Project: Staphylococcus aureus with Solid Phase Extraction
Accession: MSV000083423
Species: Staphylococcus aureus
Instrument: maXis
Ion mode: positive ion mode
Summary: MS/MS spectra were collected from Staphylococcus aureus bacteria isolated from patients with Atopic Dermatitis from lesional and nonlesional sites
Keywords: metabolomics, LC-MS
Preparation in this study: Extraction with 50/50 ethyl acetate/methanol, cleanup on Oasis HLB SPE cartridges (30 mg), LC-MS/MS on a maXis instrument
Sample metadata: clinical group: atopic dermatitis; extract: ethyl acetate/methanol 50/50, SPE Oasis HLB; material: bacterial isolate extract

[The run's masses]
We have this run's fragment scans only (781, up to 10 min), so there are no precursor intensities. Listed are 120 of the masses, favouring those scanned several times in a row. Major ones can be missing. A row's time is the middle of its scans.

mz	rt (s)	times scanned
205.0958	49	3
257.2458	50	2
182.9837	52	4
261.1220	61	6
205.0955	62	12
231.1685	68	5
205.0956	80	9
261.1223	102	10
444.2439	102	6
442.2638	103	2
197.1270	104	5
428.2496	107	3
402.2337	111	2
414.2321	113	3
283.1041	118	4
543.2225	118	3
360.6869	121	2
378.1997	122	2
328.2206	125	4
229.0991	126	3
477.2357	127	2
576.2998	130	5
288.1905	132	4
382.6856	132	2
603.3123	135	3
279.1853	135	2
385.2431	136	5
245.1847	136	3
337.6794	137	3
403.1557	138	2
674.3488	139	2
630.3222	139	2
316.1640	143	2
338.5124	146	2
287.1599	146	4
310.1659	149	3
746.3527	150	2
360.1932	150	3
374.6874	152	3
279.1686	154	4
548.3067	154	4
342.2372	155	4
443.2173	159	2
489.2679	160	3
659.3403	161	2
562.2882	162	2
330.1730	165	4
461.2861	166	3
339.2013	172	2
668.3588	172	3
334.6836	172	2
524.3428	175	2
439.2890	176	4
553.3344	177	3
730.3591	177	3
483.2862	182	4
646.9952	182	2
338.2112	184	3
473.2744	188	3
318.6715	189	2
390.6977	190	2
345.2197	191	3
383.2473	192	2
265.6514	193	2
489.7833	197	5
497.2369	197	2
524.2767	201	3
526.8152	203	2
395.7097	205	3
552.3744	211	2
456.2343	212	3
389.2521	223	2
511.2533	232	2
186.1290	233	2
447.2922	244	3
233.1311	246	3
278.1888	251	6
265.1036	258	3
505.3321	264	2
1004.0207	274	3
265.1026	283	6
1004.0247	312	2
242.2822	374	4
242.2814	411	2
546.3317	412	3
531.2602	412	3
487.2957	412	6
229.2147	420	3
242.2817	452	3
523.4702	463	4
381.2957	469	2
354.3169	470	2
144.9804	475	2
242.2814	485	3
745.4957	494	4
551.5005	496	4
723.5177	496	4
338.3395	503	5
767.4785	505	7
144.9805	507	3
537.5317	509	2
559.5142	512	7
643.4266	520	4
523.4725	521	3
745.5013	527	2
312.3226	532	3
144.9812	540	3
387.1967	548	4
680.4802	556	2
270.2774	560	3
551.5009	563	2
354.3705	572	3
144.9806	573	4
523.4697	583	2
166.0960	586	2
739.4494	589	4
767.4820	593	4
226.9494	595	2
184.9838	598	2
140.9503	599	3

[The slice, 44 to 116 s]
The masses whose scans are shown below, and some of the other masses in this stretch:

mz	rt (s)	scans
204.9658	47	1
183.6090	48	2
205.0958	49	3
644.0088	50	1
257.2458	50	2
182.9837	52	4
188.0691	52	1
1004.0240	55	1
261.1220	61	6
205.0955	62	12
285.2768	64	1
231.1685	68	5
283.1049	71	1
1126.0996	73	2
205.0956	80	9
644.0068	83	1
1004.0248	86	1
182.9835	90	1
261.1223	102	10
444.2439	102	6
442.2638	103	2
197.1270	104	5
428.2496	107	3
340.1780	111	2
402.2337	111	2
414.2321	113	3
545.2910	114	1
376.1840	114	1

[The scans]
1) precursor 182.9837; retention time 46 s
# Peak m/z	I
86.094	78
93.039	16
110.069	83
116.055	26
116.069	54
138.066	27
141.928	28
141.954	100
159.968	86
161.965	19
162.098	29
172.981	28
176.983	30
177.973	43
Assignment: Likely inorganic or metal-containing ion. A better scan would help confirm this. Estimated probability 0.78.

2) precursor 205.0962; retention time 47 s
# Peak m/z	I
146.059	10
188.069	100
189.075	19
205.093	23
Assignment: Likely Tryptophan, NC(Cc1c[nH]c2ccccc12)C(=O)O (C11H12N2O2, [M+H]+). Estimated probability 0.78.
Assigned peaks: 146.059 C9H8NO+ | 188.069 C11H10NO2+
Structure candidates for C11H12N2O2 [M+H]+, most likely first: 78% Tryptophan, NC(Cc1c[nH]c2ccccc12)C(=O)O | 22% none of these

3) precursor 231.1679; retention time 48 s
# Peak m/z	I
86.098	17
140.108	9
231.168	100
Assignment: C11H23N2O3+; most likely C11H22N2O3 as [M+H]+. No structure assigned. Estimated probability 0.80. Class: Carboxylic acids and derivatives. A better scan would help confirm this.
Assigned peaks: 86.098 C5H12N+ | 140.108 C8H14NO+ | 231.168 C11H23N2O3+ precursor

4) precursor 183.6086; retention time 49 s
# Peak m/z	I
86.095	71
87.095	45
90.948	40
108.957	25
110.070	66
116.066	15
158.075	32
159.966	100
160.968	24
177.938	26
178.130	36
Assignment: Likely inorganic or metal-containing ion. A better scan would help confirm this. Estimated probability 0.72.

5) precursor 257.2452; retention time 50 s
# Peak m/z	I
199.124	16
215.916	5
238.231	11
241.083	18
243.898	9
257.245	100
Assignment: Best ion formula, uncertain: C16H33O2+. A better scan would help confirm this.

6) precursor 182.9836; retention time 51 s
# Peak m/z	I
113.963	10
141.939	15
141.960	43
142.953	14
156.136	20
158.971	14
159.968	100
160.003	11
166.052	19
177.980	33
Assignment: Likely inorganic or metal-containing ion. Estimated probability 0.80.

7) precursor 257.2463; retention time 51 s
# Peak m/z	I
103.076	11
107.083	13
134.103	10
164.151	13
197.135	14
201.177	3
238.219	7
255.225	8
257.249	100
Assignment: Best ion formula, uncertain: C16H33O2+.

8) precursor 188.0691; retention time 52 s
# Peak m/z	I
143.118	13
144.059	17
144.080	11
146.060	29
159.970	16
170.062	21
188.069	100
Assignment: Comes out with scan 2, and together they fit one molecule, C11H12N2O2, as [M+H]+ there and [M+H-NH3]+ here. That would make the ion C11H10NO2+.

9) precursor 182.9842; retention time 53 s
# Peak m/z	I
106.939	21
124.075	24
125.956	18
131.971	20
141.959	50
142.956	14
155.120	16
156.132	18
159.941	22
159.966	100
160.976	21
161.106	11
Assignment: Likely inorganic or metal-containing ion. A better scan would help confirm this. Estimated probability 0.78.

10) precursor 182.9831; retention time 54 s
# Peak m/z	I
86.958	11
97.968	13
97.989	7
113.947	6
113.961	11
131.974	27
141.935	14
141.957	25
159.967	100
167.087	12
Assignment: Likely inorganic or metal-containing ion. Estimated probability 0.80.

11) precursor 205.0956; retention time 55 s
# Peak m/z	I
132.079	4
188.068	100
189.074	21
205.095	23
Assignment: Likely Tryptophan, NC(Cc1c[nH]c2ccccc12)C(=O)O (C11H12N2O2, [M+H]+). Estimated probability 0.72.
Assigned peaks: 132.079 C9H10N+ | 188.068 C11H10NO2+ | 205.095 C11H13N2O2+ precursor
Structure candidates for C11H12N2O2 [M+H]+, most likely first: 72% Tryptophan, NC(Cc1c[nH]c2ccccc12)C(=O)O | 28% none of these

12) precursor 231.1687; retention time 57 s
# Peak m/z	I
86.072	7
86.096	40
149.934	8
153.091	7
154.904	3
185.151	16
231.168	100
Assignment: C11H23N2O3+; most likely C11H22N2O3 as [M+H]+. No structure assigned. A better scan would help confirm this. Estimated probability 0.81.
Assigned peaks: 86.096 C5H12N+ | 153.091 C9H13O2+ | 231.168 C11H23N2O3+ precursor

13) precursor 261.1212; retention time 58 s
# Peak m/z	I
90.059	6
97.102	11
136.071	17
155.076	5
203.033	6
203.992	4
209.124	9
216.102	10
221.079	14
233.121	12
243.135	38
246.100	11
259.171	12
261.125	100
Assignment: Ion formula C14H17N2O3+; adduct and structure open. A better scan would help confirm this.

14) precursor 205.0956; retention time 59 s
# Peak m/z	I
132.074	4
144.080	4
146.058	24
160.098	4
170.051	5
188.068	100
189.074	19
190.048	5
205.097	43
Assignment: Likely Tryptophan, NC(Cc1c[nH]c2ccccc12)C(=O)O (C11H12N2O2, [M+H]+). Estimated probability 0.82.
Assigned peaks: 144.080 C10H10N+ | 146.058 C9H8NO+ | 188.068 C11H10NO2+ | 205.097 C11H13N2O2+ precursor
Structure candidates for C11H12N2O2 [M+H]+, most likely first: 82% Tryptophan, NC(Cc1c[nH]c2ccccc12)C(=O)O | 18% none of these

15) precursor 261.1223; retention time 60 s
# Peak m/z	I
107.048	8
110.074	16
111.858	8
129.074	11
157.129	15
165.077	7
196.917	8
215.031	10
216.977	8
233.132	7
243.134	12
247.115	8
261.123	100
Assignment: Ion formula C14H17N2O3+; adduct and structure open. A better scan would help confirm this.

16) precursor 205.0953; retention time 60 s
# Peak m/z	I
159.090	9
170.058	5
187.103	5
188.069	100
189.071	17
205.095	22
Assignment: Likely Tryptophan, NC(Cc1c[nH]c2ccccc12)C(=O)O (C11H12N2O2, [M+H]+). Estimated probability 0.77.
Assigned peaks: 159.090 C10H11N2+ tryptophan immonium | 170.058 C11H8NO+ | 188.069 C11H10NO2+ | 205.095 C11H13N2O2+ precursor
Structure candidates for C11H12N2O2 [M+H]+, most likely first: 77% Tryptophan, NC(Cc1c[nH]c2ccccc12)C(=O)O | 23% none of these

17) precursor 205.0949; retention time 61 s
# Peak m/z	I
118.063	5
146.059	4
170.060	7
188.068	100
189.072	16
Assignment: C11H13N2O2+; most likely C11H12N2O2 as [M+H]+. No structure assigned. Estimated probability 0.81.
Assigned peaks: 118.063 C8H8N+ | 146.059 C9H8NO+ | 170.060 C11H8NO+ | 188.068 C11H10NO2+
Structure candidates for C11H12N2O2 [M+H]+, most likely first: 13% 2-(1H-indol-3-ylmethylamino)acetic acid, O=C(O)CNCc1c[nH]c2ccccc12 | 5% Tryptophan, NC(Cc1c[nH]c2ccccc12)C(=O)O | 82% none of these

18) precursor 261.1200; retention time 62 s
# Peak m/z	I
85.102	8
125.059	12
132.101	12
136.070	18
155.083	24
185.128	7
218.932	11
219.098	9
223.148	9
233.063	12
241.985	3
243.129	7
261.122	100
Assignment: Best ion formula, uncertain: C14H17N2O3+. A better scan would help confirm this.

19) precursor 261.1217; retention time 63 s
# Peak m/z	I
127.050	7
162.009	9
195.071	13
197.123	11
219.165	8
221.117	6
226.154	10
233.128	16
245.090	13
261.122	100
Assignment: Best ion formula, uncertain: C14H17N2O3+. A better scan would help confirm this.

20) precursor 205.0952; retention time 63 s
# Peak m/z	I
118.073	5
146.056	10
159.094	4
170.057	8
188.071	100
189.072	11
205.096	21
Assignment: Likely Tryptophan, NC(Cc1c[nH]c2ccccc12)C(=O)O (C11H12N2O2, [M+H]+). A better scan would help confirm this. Estimated probability 0.72.
Assigned peaks: 188.071 C11H10NO2+ | 205.096 C11H13N2O2+ precursor
Structure candidates for C11H12N2O2 [M+H]+, most likely first: 72% Tryptophan, NC(Cc1c[nH]c2ccccc12)C(=O)O | 28% none of these

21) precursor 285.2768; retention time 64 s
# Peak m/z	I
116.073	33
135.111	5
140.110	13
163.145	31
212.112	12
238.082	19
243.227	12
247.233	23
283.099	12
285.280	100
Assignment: Best ion formula, uncertain: C18H37O2+. A better scan would help confirm this. Much of the strong signal is not assigned to this ion.

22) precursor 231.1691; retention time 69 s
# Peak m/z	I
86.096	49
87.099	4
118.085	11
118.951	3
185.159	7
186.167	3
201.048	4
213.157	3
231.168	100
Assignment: Tentatively H-Ile-Val-OH, CCC(C)C(N)C(=O)NC(C(=O)O)C(C)C or a related isomer (C11H22N2O3, [M+H]+). Estimated probability 0.55.
Assigned peaks: 86.096 C5H12N+ | 118.085 C5H12NO2+ | 213.157 C11H21N2O2+ | 231.168 C11H23N2O3+ precursor
Structure candidates for C11H22N2O3 [M+H]+, most likely first: 50% H-Ile-Val-OH, CCC(C)C(N)C(=O)NC(C(=O)O)C(C)C | 6% Leucylvaline, CC(C)CC(N)C(=O)NC(C(=O)O)C(C)C | 44% none of these

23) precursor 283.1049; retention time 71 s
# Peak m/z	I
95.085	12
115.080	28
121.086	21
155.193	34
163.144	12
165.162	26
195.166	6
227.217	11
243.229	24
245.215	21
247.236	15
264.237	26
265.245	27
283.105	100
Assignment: Ion formula C14H16N2NaO3+; adduct and structure open. Another ion of the same compound would help confirm this. Much of the strong signal is not assigned to this ion.

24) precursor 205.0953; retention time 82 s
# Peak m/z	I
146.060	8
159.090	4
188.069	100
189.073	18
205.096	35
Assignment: Likely Tryptophan, NC(Cc1c[nH]c2ccccc12)C(=O)O (C11H12N2O2, [M+H]+). Estimated probability 0.82. Class: Indoles and derivatives.
Assigned peaks: 146.060 C9H8NO+ | 159.090 C10H11N2+ tryptophan immonium | 188.069 C11H10NO2+ | 205.096 C11H13N2O2+ precursor
Structure candidates for C11H12N2O2 [M+H]+, most likely first: 82% Tryptophan, NC(Cc1c[nH]c2ccccc12)C(=O)O | 18% none of these

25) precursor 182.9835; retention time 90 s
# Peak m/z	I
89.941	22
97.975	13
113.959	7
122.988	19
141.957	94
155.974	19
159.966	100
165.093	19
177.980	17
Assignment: Likely inorganic or metal-containing ion. Estimated probability 0.80.

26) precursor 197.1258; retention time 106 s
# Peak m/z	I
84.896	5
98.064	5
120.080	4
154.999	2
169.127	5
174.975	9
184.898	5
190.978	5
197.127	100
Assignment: Best ion formula, uncertain: C10H17N2O2+. A better scan would help confirm this.

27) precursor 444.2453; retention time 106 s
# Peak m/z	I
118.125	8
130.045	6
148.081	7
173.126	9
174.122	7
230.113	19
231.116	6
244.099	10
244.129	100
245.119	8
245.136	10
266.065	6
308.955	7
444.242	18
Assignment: C19H34N5O7+; most likely C19H33N5O7 as [M+H]+. No structure assigned. Estimated probability 0.89.
Assigned peaks: 174.122 C7H16N3O2+ | 230.113 C9H16N3O4+ | 244.129 C10H18N3O4+ | 245.136 C12H21O5+ | 444.242 C19H34N5O7+ precursor
Structure candidates for C19H33N5O7 [M+H]+, most likely first: 9% CCC(C)C(NC(=O)C(N)CO)C(=O)N1CCCC1C(=O)NC(CCC(N)=O)C(=O)O (in silico) | 6% CC(C)CC(NC(=O)C(N)CO)C(=O)N1CCCC1C(=O)NC(CCC(N)=O)C(=O)O (in silico) | 85% none of these

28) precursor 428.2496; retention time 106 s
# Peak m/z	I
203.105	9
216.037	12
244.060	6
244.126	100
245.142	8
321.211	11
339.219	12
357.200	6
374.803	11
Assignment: C19H34N5O6+; most likely C19H33N5O6 as [M+H]+. No structure assigned. A better scan would help confirm this. Estimated probability 0.93.
Assigned peaks: 321.211 C13H29N4O5+ | 339.219 C13H31N4O6+ | 357.200 C17H29N2O6+
Structure candidates for C19H33N5O6 [M+H]+, most likely first: 13% CCC(C)C(NC(=O)C(C)N)C(=O)N1CCCC1C(=O)NC(CCC(N)=O)C(=O)O (in silico) | 8% CC(C)CC(NC(=O)C(C)N)C(=O)N1CCCC1C(=O)NC(CCC(N)=O)C(=O)O (in silico) | 79% none of these

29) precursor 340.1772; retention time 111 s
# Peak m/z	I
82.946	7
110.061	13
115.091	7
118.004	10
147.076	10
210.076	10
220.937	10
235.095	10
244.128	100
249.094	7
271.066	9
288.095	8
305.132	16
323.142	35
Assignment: [M+H]+ of C18H21N5O2; best candidate, uncertain: Alogliptin, Cn1c(=O)cc(N2CCCC(N)C2)n(Cc2ccccc2C#N)c1=O. A better scan would help confirm this. Estimated probability 0.56.
Assigned peaks: 110.061 C6H8NO+ | 210.076 C11H8N5+ | 235.095 C14H11N4+
Structure candidates for C18H21N5O2 [M+H]+, most likely first: 56% Alogliptin, Cn1c(=O)cc(N2CCCC(N)C2)n(Cc2ccccc2C#N)c1=O | 44% none of these

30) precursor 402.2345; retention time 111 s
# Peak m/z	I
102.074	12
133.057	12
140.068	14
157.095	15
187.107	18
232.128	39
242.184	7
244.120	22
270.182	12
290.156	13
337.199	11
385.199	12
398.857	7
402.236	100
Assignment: Best ion formula, uncertain: C17H32N5O6+. The call may need more than this one scan. Estimated probability 0.57.
Assigned peaks: 187.107 C8H15N2O3+ | 232.128 C9H18N3O4+ | 242.184 C12H24N3O2+ | 270.182 C13H24N3O3+ | 290.156 C13H24NO6+ | 402.236 C17H32N5O6+ precursor

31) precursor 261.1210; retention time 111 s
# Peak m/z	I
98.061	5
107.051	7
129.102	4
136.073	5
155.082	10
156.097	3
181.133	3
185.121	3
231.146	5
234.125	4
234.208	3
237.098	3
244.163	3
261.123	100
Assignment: Ion formula C14H17N2O3+; adduct and structure open. A better scan would help confirm this.

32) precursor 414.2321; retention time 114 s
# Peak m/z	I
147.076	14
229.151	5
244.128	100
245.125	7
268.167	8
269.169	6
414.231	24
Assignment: C18H32N5O6+; most likely C18H31N5O6 as [M+H]+. No structure assigned. A better scan would help confirm this. Estimated probability 0.83.
Assigned peaks: 147.076 C5H11N2O3+ | 244.128 C10H18N3O4+ | 245.125 C9H17N4O4+ | 269.169 C10H25N2O6+ | 414.231 C18H32N5O6+ precursor
Structure candidates for C18H31N5O6 [M+H]+, most likely first: 12% CCC(C)C(NC(=O)CN)C(=O)N1CCCC1C(=O)NC(CCC(N)=O)C(=O)O (in silico) | 5% CC(C)CC(NC(=O)CN)C(=O)N1CCCC1C(=O)NC(CCC(N)=O)C(=O)O (in silico) | 83% none of these

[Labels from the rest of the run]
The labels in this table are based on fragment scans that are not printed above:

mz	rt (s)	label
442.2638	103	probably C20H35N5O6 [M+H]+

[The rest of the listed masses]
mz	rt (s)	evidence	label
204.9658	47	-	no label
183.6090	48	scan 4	probably an inorganic or metal-containing ion
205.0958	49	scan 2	likely Tryptophan, C11H12N2O2 [M+H]+
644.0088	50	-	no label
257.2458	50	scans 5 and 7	tentatively C16H33O2+
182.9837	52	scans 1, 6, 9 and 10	probably an inorganic or metal-containing ion
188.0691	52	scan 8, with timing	probably [M+H-NH3]+ of the molecule that gives 205.0958 (likely Tryptophan)
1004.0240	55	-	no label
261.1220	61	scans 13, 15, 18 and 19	probably C14H17N2O3+
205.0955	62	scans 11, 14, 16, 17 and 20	likely Tryptophan, C11H12N2O2 [M+H]+
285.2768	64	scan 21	tentatively C18H37O2+ (the spectrum may be mixed)
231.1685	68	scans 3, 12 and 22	tentatively H-Ile-Val-OH or an isomer, C11H22N2O3 [M+H]+
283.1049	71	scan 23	probably C14H16N2NaO3+ (the spectrum may be mixed)
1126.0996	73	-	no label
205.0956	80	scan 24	likely Tryptophan, C11H12N2O2 [M+H]+
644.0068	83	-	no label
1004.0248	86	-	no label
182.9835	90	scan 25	probably an inorganic or metal-containing ion
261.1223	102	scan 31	probably C14H17N2O3+
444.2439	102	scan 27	probably C19H33N5O7 [M+H]+
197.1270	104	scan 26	tentatively C10H17N2O2+
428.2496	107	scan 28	probably C19H33N5O6 [M+H]+
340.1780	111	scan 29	tentatively Alogliptin, C18H21N5O2 [M+H]+
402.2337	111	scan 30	tentatively C17H32N5O6+
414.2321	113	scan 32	probably C18H31N5O6 [M+H]+
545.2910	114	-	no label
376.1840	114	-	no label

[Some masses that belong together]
- At 49 s, 2 masses probably come from one molecule, likely Tryptophan (C11H12N2O2): 205.0958 [M+H]+ and 188.0691 [M+H-NH3]+.